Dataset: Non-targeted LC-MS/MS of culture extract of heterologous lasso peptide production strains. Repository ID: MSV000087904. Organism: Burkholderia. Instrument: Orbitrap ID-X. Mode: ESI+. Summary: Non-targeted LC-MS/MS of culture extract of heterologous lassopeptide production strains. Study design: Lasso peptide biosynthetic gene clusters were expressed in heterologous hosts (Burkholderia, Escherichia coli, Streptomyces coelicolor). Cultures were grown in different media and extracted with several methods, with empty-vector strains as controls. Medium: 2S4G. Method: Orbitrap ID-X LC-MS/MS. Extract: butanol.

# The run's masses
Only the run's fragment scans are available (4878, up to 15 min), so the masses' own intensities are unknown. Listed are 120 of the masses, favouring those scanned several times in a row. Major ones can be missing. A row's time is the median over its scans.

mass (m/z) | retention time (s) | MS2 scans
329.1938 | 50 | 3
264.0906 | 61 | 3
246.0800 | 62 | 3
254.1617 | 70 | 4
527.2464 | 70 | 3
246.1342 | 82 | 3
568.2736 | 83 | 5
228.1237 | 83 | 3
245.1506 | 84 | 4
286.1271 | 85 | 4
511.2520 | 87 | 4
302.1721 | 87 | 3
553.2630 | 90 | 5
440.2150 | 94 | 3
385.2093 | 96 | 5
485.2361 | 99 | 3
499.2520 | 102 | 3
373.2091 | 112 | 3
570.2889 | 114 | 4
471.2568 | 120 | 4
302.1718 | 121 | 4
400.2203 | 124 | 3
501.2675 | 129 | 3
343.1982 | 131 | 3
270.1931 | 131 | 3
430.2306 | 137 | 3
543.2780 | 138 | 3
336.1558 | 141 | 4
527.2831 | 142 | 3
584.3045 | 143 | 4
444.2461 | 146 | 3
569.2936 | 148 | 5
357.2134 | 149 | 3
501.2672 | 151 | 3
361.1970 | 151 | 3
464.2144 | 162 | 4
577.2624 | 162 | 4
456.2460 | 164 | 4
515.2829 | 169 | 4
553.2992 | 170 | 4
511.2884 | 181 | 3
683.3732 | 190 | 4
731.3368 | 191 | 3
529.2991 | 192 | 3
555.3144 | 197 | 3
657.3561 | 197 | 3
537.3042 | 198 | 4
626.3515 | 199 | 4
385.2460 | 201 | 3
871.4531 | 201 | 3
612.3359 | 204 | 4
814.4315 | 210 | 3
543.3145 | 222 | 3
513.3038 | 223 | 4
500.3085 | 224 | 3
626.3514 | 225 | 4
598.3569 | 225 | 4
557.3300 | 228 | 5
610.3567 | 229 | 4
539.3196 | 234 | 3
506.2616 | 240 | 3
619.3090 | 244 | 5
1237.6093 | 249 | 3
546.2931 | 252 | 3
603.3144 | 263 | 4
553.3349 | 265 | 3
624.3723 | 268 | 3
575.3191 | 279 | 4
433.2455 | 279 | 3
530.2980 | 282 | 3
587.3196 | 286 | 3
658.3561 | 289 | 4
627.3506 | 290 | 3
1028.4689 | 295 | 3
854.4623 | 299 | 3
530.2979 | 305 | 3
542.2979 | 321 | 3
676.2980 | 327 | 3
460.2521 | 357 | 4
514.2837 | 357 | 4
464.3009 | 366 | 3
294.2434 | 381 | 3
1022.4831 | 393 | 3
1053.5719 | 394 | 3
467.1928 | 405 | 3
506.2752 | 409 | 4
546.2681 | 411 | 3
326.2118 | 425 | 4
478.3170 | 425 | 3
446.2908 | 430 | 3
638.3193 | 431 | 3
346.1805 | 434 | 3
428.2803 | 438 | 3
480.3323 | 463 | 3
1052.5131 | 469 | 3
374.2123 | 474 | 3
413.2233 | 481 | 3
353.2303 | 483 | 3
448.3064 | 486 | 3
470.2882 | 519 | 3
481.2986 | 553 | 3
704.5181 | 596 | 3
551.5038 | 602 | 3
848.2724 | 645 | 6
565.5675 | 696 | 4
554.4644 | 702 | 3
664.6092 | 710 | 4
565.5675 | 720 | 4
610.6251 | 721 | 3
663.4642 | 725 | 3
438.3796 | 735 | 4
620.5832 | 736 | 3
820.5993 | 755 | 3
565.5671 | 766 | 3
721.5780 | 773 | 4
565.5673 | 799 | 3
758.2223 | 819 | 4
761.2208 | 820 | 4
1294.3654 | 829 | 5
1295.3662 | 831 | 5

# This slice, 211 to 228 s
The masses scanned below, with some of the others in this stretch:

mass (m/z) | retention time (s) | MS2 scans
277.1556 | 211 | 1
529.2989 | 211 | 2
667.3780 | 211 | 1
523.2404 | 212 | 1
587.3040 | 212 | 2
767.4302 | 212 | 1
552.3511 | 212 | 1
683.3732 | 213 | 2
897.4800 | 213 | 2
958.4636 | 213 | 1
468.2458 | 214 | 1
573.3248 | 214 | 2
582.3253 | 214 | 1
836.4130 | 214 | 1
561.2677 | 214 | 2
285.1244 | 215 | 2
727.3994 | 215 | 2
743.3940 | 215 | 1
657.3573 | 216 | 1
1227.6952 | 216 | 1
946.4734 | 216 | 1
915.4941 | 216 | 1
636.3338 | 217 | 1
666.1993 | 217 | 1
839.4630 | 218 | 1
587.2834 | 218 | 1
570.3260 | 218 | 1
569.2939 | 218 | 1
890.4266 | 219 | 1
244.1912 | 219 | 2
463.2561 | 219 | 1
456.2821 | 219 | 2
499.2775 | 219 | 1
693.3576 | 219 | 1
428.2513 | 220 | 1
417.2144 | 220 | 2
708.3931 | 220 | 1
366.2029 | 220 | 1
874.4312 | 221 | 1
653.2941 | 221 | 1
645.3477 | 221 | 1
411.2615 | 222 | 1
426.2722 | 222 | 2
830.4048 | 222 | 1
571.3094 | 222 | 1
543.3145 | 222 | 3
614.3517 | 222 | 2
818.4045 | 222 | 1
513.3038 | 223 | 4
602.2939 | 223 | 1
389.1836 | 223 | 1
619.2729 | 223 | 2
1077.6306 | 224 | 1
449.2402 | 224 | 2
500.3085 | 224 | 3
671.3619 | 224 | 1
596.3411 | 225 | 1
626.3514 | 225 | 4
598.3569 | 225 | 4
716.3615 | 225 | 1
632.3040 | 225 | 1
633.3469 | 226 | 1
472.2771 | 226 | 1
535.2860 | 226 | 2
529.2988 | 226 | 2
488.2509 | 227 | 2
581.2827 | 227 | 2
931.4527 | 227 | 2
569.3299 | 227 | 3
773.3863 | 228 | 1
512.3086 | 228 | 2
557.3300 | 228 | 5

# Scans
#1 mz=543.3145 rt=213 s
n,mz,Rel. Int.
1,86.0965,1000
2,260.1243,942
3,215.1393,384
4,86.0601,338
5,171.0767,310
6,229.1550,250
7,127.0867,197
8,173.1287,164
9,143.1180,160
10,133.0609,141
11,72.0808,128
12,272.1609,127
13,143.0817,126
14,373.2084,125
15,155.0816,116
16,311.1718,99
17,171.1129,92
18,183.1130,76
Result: Ion C24H43N6O8+, likely [M+H]+ of C24H42N6O8; structure open. A better scan would help confirm this. (p = 0.92).
Peak formulas, by exact mass:
m/z 72.0808 C4H10N+
m/z 86.0601 C4H8NO+
m/z 86.0965 C5H12N+
m/z 127.0867 C6H11N2O+
m/z 133.0609 C4H9N2O3+
m/z 143.0817 C6H11N2O2+
m/z 143.1180 C7H15N2O+
m/z 155.0816 C7H11N2O2+
m/z 171.0767 C7H11N2O3+
m/z 171.1129 C8H15N2O2+
m/z 173.1287 C8H17N2O2+
m/z 183.1130 C9H15N2O2+
m/z 215.1393 C10H19N2O3+
m/z 229.1550 C11H21N2O3+
m/z 260.1243 C10H18N3O5+
m/z 272.1609 C12H22N3O4+
m/z 311.1718 C14H23N4O4+
m/z 373.2084 C16H29N4O6+ (loss of C8H14N2O2)

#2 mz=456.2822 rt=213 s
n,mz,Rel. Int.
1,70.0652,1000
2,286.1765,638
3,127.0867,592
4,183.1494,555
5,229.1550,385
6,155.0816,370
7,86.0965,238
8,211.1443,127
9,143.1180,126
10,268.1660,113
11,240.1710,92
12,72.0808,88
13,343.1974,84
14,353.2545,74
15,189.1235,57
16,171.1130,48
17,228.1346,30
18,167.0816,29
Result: Tentatively CCC(C)C(NC(=O)CNC(=O)C(CC(C)C)NC(=O)C1CCCN1C(=O)CN)C(=O)O or a related isomer (C21H37N5O6, [M+H]+). (p = 0.51).
Peak formulas, by exact mass:
m/z 70.0652 C4H8N+
m/z 72.0808 C4H10N+
m/z 86.0965 C5H12N+
m/z 127.0867 C6H11N2O+
m/z 143.1180 C7H15N2O+
m/z 155.0816 C7H11N2O2+
m/z 171.1130 C8H15N2O2+
m/z 183.1494 C10H19N2O+
m/z 189.1235 C8H17N2O3+
m/z 211.1443 C11H19N2O2+
m/z 229.1550 C11H21N2O3+
m/z 240.1710 C12H22N3O2+
m/z 268.1660 C13H22N3O3+ (loss of C8H16N2O3)
m/z 286.1765 C13H24N3O4+ (loss of C8H14N2O2)
m/z 343.1974 C15H27N4O5+ (loss of C6H11NO)
m/z 353.2545 C18H33N4O3+ (loss of C3H5NO3)

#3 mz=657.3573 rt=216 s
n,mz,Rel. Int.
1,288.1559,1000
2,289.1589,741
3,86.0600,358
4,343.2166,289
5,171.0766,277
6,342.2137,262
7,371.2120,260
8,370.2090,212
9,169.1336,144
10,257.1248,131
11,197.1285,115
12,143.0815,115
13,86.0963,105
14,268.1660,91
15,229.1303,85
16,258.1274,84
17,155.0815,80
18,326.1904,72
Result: Ion C28H49N8O10+, likely [M+H]+ of C28H48N8O10; structure open. (p = 0.74).
Peak formulas, by exact mass:
m/z 86.0600 C4H8NO+
m/z 86.0963 C5H12N+
m/z 143.0815 C6H11N2O2+
m/z 155.0815 C7H11N2O2+
m/z 169.1336 C9H17N2O+
m/z 171.0766 C7H11N2O3+
m/z 197.1285 C10H17N2O2+
m/z 229.1303 C9H17N4O3+
m/z 257.1248 C10H17N4O4+
m/z 258.1274 C19H16N+
m/z 268.1660 C13H22N3O3+
m/z 343.2166 C24H27N2+

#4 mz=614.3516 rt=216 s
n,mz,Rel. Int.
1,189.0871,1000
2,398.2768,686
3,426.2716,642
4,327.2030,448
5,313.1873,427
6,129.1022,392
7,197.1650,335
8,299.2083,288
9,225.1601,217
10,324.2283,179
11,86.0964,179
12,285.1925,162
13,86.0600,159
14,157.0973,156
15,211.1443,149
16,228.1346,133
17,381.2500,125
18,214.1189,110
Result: Ion C27H48N7O9+, likely [M+H]+ of C27H47N7O9; structure open. (p = 0.90).
Peak formulas, by exact mass:
m/z 86.0600 C4H8NO+
m/z 86.0964 C5H12N+
m/z 129.1022 C6H13N2O+
m/z 157.0973 C7H13N2O2+
m/z 189.0871 C7H13N2O4+
m/z 197.1650 C11H21N2O+
m/z 211.1443 C11H19N2O2+
m/z 214.1189 C9H16N3O3+
m/z 225.1601 C12H21N2O2+
m/z 228.1346 C10H18N3O3+
m/z 285.1925 C13H25N4O3+
m/z 299.2083 C14H27N4O3+
m/z 313.1873 C14H25N4O4+
m/z 324.2283 C17H30N3O3+
m/z 327.2030 C15H27N4O4+

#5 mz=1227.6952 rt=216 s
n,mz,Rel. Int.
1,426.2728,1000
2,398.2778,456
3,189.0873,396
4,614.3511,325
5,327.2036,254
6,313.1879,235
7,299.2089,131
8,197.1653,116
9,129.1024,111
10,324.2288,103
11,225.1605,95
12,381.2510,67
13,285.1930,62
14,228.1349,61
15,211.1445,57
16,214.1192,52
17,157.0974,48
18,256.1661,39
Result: Ion C54H95N14O18+, likely [2M+H]+ of C27H47N7O9; structure open. This ion alone may not settle the call. (p = 0.82).
Peak formulas, by exact mass:
m/z 129.1024 C6H13N2O+
m/z 157.0974 C7H13N2O2+
m/z 189.0873 C7H13N2O4+
m/z 197.1653 C11H21N2O+
m/z 211.1445 C11H19N2O2+
m/z 214.1192 C9H16N3O3+
m/z 225.1605 C12H21N2O2+
m/z 228.1349 C10H18N3O3+
m/z 285.1930 C13H25N4O3+
m/z 299.2089 C14H27N4O3+
m/z 324.2288 C17H30N3O3+

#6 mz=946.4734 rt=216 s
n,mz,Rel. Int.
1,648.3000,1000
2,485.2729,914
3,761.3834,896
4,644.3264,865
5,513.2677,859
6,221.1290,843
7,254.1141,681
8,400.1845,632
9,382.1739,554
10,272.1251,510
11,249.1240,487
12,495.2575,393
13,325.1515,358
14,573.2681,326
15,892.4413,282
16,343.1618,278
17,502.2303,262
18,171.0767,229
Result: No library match. No formula scored well. Losses from the precursor: 3 H2O to 892.4413. By mass alone: 171.0767 C7H11N2O3+.

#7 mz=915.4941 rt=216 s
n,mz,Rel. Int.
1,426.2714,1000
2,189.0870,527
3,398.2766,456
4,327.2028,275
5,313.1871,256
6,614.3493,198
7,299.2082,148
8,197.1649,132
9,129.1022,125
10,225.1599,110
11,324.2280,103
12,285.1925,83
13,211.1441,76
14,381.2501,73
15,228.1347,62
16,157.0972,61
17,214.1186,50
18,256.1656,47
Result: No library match. No formula scored well. By mass alone: 157.0972 C7H13N2O2+, 129.1022 C6H13N2O+.

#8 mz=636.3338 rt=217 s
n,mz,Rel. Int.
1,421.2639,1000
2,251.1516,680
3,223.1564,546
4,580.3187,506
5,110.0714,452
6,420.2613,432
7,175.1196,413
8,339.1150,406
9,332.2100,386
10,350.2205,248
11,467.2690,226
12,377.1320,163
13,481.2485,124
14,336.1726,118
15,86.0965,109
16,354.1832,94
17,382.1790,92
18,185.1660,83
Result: Elutes with scan 5, and together they fit one molecule, C27H47N7O9, as [2M+H]+ there and [M+Na]+ here. So this ion is probably C27H47N7NaO9+.
Peak formulas, by exact mass:
m/z 86.0965 C5H12N+
m/z 110.0714 C5H8N3+
m/z 175.1196 C6H15N4O2+
m/z 251.1516 C15H20N2Na+
m/z 332.2100 C20H27N3Na+
m/z 350.2205 C20H29N3NaO+
m/z 421.2639 C16H38N4NaO7+
m/z 467.2690 C17H40N4NaO9+ (loss of C10H7N3)

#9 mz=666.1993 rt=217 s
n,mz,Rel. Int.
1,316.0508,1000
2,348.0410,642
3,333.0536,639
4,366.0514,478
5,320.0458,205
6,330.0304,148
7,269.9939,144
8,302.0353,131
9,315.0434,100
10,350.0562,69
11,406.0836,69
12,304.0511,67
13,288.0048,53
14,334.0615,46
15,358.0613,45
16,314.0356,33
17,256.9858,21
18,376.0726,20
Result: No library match. Tentative formulas, best first: C25H36N3O18+, score 0.15.

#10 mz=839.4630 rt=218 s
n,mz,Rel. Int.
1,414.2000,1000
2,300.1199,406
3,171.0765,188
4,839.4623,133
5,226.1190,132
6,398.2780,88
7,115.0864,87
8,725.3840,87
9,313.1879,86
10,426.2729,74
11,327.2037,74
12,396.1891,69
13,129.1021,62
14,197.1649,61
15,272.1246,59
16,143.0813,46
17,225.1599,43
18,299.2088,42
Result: Ion formula probably C40H64N8NaO10+. This ion alone may not settle the call. (p = 0.55).
Peak formulas, by exact mass:
m/z 115.0864 C5H11N2O+
m/z 129.1021 C6H13N2O+
m/z 143.0813 C6H11N2O2+
m/z 171.0765 C7H11N2O3+
m/z 197.1649 C11H21N2O+
m/z 225.1599 C12H21N2O2+
m/z 226.1190 C10H16N3O3+
m/z 725.3840 C35H54N6NaO9+ (loss of C5H10N2O)
m/z 839.4623 precursor

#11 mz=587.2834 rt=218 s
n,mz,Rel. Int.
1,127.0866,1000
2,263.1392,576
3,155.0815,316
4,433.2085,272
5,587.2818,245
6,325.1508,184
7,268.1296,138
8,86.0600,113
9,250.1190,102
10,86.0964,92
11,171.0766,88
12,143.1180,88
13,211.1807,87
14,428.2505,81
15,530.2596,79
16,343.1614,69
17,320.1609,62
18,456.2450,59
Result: Ion formula probably C26H40N6NaO8+. This ion alone may not settle the call. (p = 0.65).
Peak formulas, by exact mass:
m/z 86.0600 C4H8NO+
m/z 86.0964 C5H12N+
m/z 127.0866 C6H11N2O+
m/z 143.1180 C7H15N2O+
m/z 155.0815 C7H11N2O2+
m/z 171.0766 C7H11N2O3+
m/z 211.1807 C12H23N2O+
m/z 250.1190 C12H16N3O3+
m/z 263.1392 C14H19N2O3+
m/z 268.1296 C12H18N3O4+
m/z 320.1609 C16H22N3O4+
m/z 325.1508 C14H21N4O5+
m/z 343.1614 C14H23N4O6+
m/z 587.2818 precursor

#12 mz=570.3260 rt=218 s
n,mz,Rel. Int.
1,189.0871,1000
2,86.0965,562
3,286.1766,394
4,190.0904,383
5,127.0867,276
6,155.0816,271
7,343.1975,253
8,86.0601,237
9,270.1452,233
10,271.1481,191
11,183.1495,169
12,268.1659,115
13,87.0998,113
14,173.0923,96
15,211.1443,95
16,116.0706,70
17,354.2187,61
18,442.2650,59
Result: Ion C25H44N7O8+, likely [M+H]+ of C25H43N7O8; structure open. (p = 0.75).
Peak formulas, by exact mass:
m/z 86.0601 C4H8NO+
m/z 86.0965 C5H12N+
m/z 116.0706 C5H10NO2+
m/z 127.0867 C6H11N2O+
m/z 155.0816 C7H11N2O2+
m/z 173.0923 C7H13N2O3+
m/z 183.1495 C10H19N2O+
m/z 189.0871 C7H13N2O4+
m/z 211.1443 C11H19N2O2+
m/z 268.1659 C13H22N3O3+
m/z 343.1975 C15H27N4O5+
m/z 442.2650 C20H36N5O6+ (loss of C5H8N2O2)

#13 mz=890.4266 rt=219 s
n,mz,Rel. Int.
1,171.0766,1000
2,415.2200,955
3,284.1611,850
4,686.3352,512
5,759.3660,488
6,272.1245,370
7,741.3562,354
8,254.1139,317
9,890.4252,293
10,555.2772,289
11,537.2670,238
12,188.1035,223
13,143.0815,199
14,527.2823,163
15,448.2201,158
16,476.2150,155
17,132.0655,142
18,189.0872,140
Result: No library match. No formula scored well. By mass alone: 171.0766 C7H11N2O3+, 143.0815 C6H11N2O2+, 132.0655 C5H10NO3+.

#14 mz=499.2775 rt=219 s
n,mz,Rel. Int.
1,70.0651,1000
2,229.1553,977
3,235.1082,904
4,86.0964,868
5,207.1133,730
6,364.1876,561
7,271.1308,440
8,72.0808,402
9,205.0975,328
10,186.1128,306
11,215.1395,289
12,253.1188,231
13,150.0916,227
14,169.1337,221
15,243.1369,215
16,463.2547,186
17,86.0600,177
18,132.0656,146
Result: Ion formula probably C23H39N4O8+. (p = 0.63).
Peak formulas, by exact mass:
m/z 70.0651 C4H8N+
m/z 72.0808 C4H10N+
m/z 86.0600 C4H8NO+
m/z 86.0964 C5H12N+
m/z 132.0656 C5H10NO3+
m/z 150.0916 C9H12NO+
m/z 169.1337 C9H17N2O+
m/z 186.1128 C9H16NO3+
m/z 205.0975 C11H13N2O2+
m/z 207.1133 C11H15N2O2+
m/z 215.1395 C10H19N2O3+
m/z 229.1553 C11H21N2O3+
m/z 235.1082 C12H15N2O3+
m/z 243.1369 C14H17N3O+•
m/z 253.1188 C12H17N2O4+
m/z 271.1308 C15H17N3O2+•
m/z 364.1876 C18H26N3O5+ (loss of C5H13NO3)
m/z 463.2547 C23H35N4O6+ (loss of 2 H2O)

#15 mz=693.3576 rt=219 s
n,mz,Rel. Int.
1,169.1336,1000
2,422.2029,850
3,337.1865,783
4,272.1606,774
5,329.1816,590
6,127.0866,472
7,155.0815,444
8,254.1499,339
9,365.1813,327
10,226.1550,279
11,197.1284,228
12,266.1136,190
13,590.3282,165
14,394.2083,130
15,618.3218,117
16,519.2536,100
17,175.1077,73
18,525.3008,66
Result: Ion C31H49N8O10+, likely [M+H]+ of C31H48N8O10; structure open. (p = 0.77).
Peak formulas, by exact mass:
m/z 127.0866 C6H11N2O+
m/z 155.0815 C7H11N2O2+
m/z 169.1336 C9H17N2O+
m/z 175.1077 C7H15N2O3+
m/z 197.1284 C10H17N2O2+
m/z 226.1550 C11H20N3O2+
m/z 254.1499 C12H20N3O3+
m/z 266.1136 C12H16N3O4+
m/z 272.1606 C12H22N3O4+
m/z 519.2536 C19H35N8O9+ (loss of C12H14O)
m/z 590.3282 C28H44N7O7+ (loss of C3H5NO3)

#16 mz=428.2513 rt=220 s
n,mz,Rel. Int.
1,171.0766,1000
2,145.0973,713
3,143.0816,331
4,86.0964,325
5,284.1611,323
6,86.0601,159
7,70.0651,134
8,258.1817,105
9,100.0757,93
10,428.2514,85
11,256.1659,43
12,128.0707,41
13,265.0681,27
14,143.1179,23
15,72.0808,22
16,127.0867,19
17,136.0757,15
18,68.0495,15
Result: Ion C19H34N5O6+, likely [M+H]+ of C19H33N5O6; structure open. (p = 0.75).
Peak formulas, by exact mass:
m/z 70.0651 C4H8N+
m/z 86.0601 C4H8NO+
m/z 86.0964 C5H12N+
m/z 100.0757 C5H10NO+
m/z 128.0707 C6H10NO2+
m/z 143.0816 C6H11N2O2+
m/z 145.0973 C6H13N2O2+
m/z 171.0766 C7H11N2O3+
m/z 256.1659 C12H22N3O3+ (loss of C7H12N2O3)
m/z 258.1817 C12H24N3O3+ (loss of C7H10N2O3)
m/z 284.1611 C13H22N3O4+ (loss of C6H12N2O2)
m/z 428.2514 precursor

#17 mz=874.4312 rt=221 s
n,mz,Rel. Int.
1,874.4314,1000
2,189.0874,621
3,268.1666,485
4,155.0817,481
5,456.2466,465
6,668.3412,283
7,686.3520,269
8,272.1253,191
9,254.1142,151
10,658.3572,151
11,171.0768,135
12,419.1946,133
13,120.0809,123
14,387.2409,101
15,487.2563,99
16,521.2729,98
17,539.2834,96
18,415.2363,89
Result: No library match. No formula scored well. By mass alone: 171.0768 C7H11N2O3+, 155.0817 C7H11N2O2+, 120.0809 C8H10N+. Possible markers: 120.0809 (phenylalanine immonium).

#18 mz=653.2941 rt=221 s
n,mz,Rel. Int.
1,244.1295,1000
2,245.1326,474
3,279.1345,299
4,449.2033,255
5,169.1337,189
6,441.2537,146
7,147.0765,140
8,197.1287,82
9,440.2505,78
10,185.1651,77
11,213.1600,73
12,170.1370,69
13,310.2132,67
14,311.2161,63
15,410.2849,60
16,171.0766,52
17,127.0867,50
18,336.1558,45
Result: Ion formula probably C32H41N6O9+. (p = 0.54).
Peak formulas, by exact mass:
m/z 127.0867 C6H11N2O+
m/z 147.0765 C5H11N2O3+
m/z 169.1337 C9H17N2O+
m/z 171.0766 C7H11N2O3+
m/z 185.1651 C10H21N2O+
m/z 197.1287 C10H17N2O2+
m/z 213.1600 C11H21N2O2+
m/z 244.1295 C10H18N3O4+
m/z 310.2132 C16H28N3O3+
m/z 336.1558 C16H22N3O5+
m/z 440.2505 C20H34N5O6+
m/z 441.2537 C29H33N2O2+
m/z 449.2033 C21H29N4O7+

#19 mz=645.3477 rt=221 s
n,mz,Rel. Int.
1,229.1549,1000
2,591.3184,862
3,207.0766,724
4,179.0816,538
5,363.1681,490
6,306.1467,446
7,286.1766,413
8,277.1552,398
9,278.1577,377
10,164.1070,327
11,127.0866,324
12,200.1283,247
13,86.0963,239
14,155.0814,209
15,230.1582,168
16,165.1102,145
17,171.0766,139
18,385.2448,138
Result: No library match. No formula scored well. By mass alone: 171.0766 C7H11N2O3+, 164.1070 C10H14NO+, 155.0814 C7H11N2O2+, 127.0866 C6H11N2O+, 86.0963 C5H12N+. Possible markers: 86.0963 (leucine or isoleucine immonium).

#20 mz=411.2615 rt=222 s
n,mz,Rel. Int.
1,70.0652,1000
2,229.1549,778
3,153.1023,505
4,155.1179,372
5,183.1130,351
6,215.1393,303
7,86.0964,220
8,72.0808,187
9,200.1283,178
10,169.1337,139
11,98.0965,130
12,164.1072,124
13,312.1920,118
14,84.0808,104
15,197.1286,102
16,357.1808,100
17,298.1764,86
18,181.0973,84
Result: Ion C20H35N4O5+, likely [M+H]+ of C20H34N4O5; structure open. A better scan would help confirm this. (p = 0.76).
Peak formulas, by exact mass:
m/z 70.0652 C4H8N+
m/z 72.0808 C4H10N+
m/z 84.0808 C5H10N+
m/z 86.0964 C5H12N+
m/z 98.0965 C6H12N+
m/z 153.1023 C8H13N2O+
m/z 155.1179 C8H15N2O+
m/z 164.1072 C10H14NO+
m/z 169.1337 C9H17N2O+
m/z 181.0973 C9H13N2O2+
m/z 183.1130 C9H15N2O2+
m/z 197.1286 C10H17N2O2+
m/z 200.1283 C10H18NO3+
m/z 215.1393 C10H19N2O3+ (loss of C10H16N2O2)
m/z 229.1549 C11H21N2O3+ (loss of C9H14N2O2)
m/z 298.1764 C14H24N3O4+ (loss of C6H11NO)
m/z 312.1920 C15H26N3O4+ (loss of C5H9NO)

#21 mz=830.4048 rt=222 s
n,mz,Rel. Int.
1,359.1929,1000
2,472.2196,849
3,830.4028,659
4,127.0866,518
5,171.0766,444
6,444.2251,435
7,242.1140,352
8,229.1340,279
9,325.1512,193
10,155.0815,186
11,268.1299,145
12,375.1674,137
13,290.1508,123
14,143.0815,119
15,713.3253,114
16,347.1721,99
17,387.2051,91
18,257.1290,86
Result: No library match. No formula scored well. By mass alone: 171.0766 C7H11N2O3+, 155.0815 C7H11N2O2+, 143.0815 C6H11N2O2+, 127.0866 C6H11N2O+.

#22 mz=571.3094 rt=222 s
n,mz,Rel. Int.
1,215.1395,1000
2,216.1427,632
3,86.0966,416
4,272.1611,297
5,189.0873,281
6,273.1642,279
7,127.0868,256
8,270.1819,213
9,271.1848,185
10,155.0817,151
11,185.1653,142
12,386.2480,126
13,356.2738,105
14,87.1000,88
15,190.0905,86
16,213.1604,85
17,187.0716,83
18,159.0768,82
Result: Ion C25H43N6O9+, likely [M+H]+ of C25H42N6O9; structure open. A better scan would help confirm this. (p = 0.80).
Peak formulas, by exact mass:
m/z 86.0966 C5H12N+
m/z 127.0868 C6H11N2O+
m/z 155.0817 C7H11N2O2+
m/z 159.0768 C6H11N2O3+
m/z 185.1653 C10H21N2O+
m/z 187.0716 C7H11N2O4+
m/z 189.0873 C7H13N2O4+
m/z 213.1604 C11H21N2O2+
m/z 215.1395 C10H19N2O3+
m/z 270.1819 C13H24N3O3+
m/z 272.1611 C12H22N3O4+
m/z 273.1642 C21H21+

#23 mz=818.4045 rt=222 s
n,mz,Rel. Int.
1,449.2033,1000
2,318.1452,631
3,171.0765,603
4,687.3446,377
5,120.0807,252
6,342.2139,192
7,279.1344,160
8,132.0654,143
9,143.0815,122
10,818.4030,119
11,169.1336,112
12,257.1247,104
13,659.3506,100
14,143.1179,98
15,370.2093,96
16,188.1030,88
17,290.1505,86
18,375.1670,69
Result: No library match. No formula scored well. By mass alone: 171.0765 C7H11N2O3+, 169.1336 C9H17N2O+, 143.1179 C7H15N2O+, 143.0815 C6H11N2O2+, 132.0654 C5H10NO3+, 120.0807 C8H10N+. Possible markers: 120.0807 (phenylalanine immonium).

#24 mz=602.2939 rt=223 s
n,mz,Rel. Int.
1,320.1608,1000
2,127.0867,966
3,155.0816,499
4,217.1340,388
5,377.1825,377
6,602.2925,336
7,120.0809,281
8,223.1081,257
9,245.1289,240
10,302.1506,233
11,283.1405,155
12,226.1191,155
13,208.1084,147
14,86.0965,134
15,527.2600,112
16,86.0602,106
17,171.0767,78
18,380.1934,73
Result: Ion C28H40N7O8+, likely [M+H]+ of C28H39N7O8; structure open. (p = 0.82).
Peak formulas, by exact mass:
m/z 86.0602 C4H8NO+
m/z 86.0965 C5H12N+
m/z 120.0809 C8H10N+
m/z 127.0867 C6H11N2O+
m/z 155.0816 C7H11N2O2+
m/z 171.0767 C7H11N2O3+
m/z 208.1084 C10H14N3O2+
m/z 217.1340 C13H17N2O+
m/z 223.1081 C11H15N2O3+
m/z 226.1191 C10H16N3O3+
m/z 245.1289 C14H17N2O2+
m/z 283.1405 C12H19N4O4+
m/z 302.1506 C16H20N3O3+
m/z 377.1825 C18H25N4O5+
m/z 380.1934 C17H26N5O5+
m/z 527.2600 C26H35N6O6+ (loss of C2H5NO2)
m/z 602.2925 precursor

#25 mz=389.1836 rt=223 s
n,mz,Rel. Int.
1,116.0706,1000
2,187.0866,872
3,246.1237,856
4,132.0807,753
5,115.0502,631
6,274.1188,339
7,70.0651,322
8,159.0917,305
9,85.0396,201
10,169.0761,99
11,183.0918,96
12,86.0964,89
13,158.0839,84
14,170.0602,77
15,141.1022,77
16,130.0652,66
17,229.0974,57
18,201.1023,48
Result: [M+H]+ of C19H24N4O5; probably NC(CO)C(=O)NC(Cc1c[nH]c2ccccc12)C(=O)N1CCCC1C(=O)O or a near isomer. (p = 0.74). Likely class: Carboxylic acids and derivatives.
Peak formulas, by exact mass:
m/z 70.0651 C4H8N+
m/z 85.0396 C3H5N2O+
m/z 86.0964 C5H12N+
m/z 115.0502 C4H7N2O2+
m/z 116.0706 C5H10NO2+
m/z 130.0652 C9H8N+
m/z 132.0807 C9H10N+
m/z 141.1022 C7H13N2O+
m/z 159.0917 C10H11N2+
m/z 169.0761 C11H9N2+
m/z 170.0602 C11H8NO+
m/z 183.0918 C12H11N2+
m/z 187.0866 C11H11N2O+
m/z 201.1023 C12H13N2O+ (loss of C7H12N2O4)
m/z 229.0974 C13H13N2O2+ (loss of C6H12N2O3)
m/z 246.1237 C13H16N3O2+ (loss of C6H9NO3)
m/z 274.1188 C14H16N3O3+ (loss of C5H9NO2)

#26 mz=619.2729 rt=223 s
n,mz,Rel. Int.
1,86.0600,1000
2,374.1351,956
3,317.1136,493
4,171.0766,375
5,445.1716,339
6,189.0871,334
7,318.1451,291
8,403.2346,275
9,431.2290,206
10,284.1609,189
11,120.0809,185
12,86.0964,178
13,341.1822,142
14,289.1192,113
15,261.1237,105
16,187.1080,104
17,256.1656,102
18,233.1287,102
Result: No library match. No formula scored well. By mass alone: 171.0766 C7H11N2O3+, 120.0809 C8H10N+, 86.0964 C5H12N+, 86.0600 C4H8NO+. Possible markers: 120.0809 (phenylalanine immonium), 86.0964 (leucine or isoleucine immonium).

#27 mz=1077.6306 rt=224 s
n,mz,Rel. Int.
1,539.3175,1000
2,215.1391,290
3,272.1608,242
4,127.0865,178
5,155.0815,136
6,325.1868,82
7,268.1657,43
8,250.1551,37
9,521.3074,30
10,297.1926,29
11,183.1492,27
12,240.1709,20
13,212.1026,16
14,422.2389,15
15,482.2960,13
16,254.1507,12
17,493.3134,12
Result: Ion formula probably C50H85N12O14+. This ion alone may not settle the call. Much of the strong signal is not assigned to this ion.

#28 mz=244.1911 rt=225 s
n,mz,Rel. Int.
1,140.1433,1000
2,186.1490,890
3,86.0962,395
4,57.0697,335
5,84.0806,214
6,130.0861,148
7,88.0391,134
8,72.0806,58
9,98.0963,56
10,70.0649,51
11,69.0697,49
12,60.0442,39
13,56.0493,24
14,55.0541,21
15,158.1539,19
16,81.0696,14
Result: Ion C13H26NO3+, likely [M+H]+ of C13H25NO3; structure open. (p = 1.00). Likely class: Carboxylic acids and derivatives.
Peak formulas, by exact mass:
m/z 57.0697 C4H9+ (loss of C9H17NO3)
m/z 69.0697 C5H9+ (loss of C8H17NO3)
m/z 70.0649 C4H8N+ (loss of C9H18O3)
m/z 72.0806 C4H10N+ (loss of C9H16O3)
m/z 84.0806 C5H10N+ (loss of C8H16O3)
m/z 86.0962 C5H12N+ (loss of C8H14O3)
m/z 88.0391 C3H6NO2+ (loss of C10H20O)
m/z 98.0963 C6H12N+ (loss of C7H14O3)
m/z 130.0861 C6H12NO2+ (loss of C7H14O)
m/z 140.1433 C9H18N+ (loss of C4H8O3)
m/z 186.1490 C10H20NO2+ (loss of C3H6O)

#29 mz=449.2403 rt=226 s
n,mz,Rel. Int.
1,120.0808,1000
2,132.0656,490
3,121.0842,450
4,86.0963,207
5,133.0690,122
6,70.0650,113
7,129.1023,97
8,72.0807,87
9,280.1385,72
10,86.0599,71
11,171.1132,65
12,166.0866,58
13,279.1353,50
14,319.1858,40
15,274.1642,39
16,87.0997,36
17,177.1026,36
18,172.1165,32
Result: Ion C22H33N4O6+, likely [M+H]+ of C22H32N4O6; structure open. (p = 0.94).
Possible structures for C22H32N4O6 [M+H]+ (probability):
0.17 CC(C)CC(N)C(=O)NCC(=O)NC(Cc1ccccc1)C(=O)N1CC(O)CC1C(=O)O (in silico)
0.83 something else
Peak formulas, by exact mass:
m/z 70.0650 C4H8N+
m/z 72.0807 C4H10N+
m/z 86.0599 C4H8NO+
m/z 86.0963 C5H12N+
m/z 120.0808 C8H10N+
m/z 129.1023 C6H13N2O+
m/z 132.0656 C5H10NO3+
m/z 166.0866 C9H12NO2+
m/z 171.1132 C8H15N2O2+
m/z 279.1353 C14H19N2O4+ (loss of C8H14N2O2)

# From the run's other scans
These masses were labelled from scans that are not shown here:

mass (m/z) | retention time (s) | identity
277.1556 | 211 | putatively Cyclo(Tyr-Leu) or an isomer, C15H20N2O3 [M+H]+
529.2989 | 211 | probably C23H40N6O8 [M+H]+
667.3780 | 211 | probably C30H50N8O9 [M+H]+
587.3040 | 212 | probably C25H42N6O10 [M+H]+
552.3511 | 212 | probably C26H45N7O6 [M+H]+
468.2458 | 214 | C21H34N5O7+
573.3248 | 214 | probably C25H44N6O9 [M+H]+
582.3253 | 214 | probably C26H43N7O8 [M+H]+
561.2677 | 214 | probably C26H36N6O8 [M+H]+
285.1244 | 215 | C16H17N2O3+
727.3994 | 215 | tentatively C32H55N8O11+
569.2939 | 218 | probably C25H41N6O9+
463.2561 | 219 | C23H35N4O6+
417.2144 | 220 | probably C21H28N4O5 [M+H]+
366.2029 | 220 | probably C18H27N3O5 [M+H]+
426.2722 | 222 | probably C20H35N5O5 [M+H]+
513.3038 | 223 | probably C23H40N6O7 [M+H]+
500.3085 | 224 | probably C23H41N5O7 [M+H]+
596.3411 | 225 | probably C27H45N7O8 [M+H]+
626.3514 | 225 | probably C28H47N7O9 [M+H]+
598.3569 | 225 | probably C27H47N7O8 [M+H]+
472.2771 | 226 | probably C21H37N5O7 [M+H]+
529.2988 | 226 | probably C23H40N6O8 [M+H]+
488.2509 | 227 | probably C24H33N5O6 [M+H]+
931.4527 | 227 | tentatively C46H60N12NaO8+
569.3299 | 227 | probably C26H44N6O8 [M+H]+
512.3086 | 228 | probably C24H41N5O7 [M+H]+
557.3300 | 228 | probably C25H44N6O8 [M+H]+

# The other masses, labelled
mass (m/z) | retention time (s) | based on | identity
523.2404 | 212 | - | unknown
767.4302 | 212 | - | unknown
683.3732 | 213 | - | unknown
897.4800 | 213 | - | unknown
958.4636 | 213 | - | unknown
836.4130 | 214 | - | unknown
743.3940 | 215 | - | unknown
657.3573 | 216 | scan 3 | probably C28H48N8O10 [M+H]+
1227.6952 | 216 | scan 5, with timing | probably [2M+H]+ of the molecule that gives 636.3338 (C27H47N7O9)
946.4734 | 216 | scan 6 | unknown
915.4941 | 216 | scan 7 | unknown
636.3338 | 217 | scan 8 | probably C27H47N7O9 [M+Na]+
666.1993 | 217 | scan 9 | unknown
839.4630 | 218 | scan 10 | tentatively C40H64N8NaO10+
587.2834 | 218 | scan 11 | tentatively C26H40N6NaO8+
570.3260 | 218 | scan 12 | probably C25H43N7O8 [M+H]+
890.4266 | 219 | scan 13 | unknown
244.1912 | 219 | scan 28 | probably C13H25NO3 [M+H]+
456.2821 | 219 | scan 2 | tentatively CCC(C)C(NC(=O)CNC(=O)C(CC(C)C)NC(=O)C1CCCN1C(=O)CN)C(=O)O or an isomer, C21H37N5O6 [M+H]+
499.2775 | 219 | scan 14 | tentatively C23H39N4O8+
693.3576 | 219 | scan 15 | probably C31H48N8O10 [M+H]+
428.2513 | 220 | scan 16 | probably C19H33N5O6 [M+H]+
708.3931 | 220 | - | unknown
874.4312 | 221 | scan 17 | unknown
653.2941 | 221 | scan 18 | tentatively C32H41N6O9+
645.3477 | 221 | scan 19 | unknown
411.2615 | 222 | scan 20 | probably C20H34N4O5 [M+H]+
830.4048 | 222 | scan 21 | unknown
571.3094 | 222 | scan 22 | probably C25H42N6O9 [M+H]+
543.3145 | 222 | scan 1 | probably C24H42N6O8 [M+H]+
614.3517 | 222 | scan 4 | probably C27H47N7O9 [M+H]+
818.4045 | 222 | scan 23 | unknown
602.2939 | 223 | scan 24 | probably C28H39N7O8 [M+H]+
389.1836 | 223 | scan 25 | likely NC(CO)C(=O)NC(Cc1c[nH]c2ccccc12)C(=O)N1CCCC1C(=O)O or an isomer, C19H24N4O5 [M+H]+
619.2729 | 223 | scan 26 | unknown
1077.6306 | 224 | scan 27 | tentatively C50H85N12O14+ (the spectrum may be mixed)
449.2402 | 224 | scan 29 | probably C22H32N4O6 [M+H]+
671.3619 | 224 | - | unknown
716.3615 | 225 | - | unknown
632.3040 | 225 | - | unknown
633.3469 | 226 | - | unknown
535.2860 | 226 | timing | probably [M+Na]+ of the molecule that gives 513.3038 (C23H40N6O7)
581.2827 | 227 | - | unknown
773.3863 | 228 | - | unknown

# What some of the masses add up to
- At 217 s, 2 masses probably come from one molecule, C27H47N7O9: 636.3338 [M+Na]+ and 1227.6952 [2M+H]+.
- At 223 s, 2 masses probably come from one molecule, C23H40N6O7: 513.3038 [M+H]+ and 535.2860 [M+Na]+.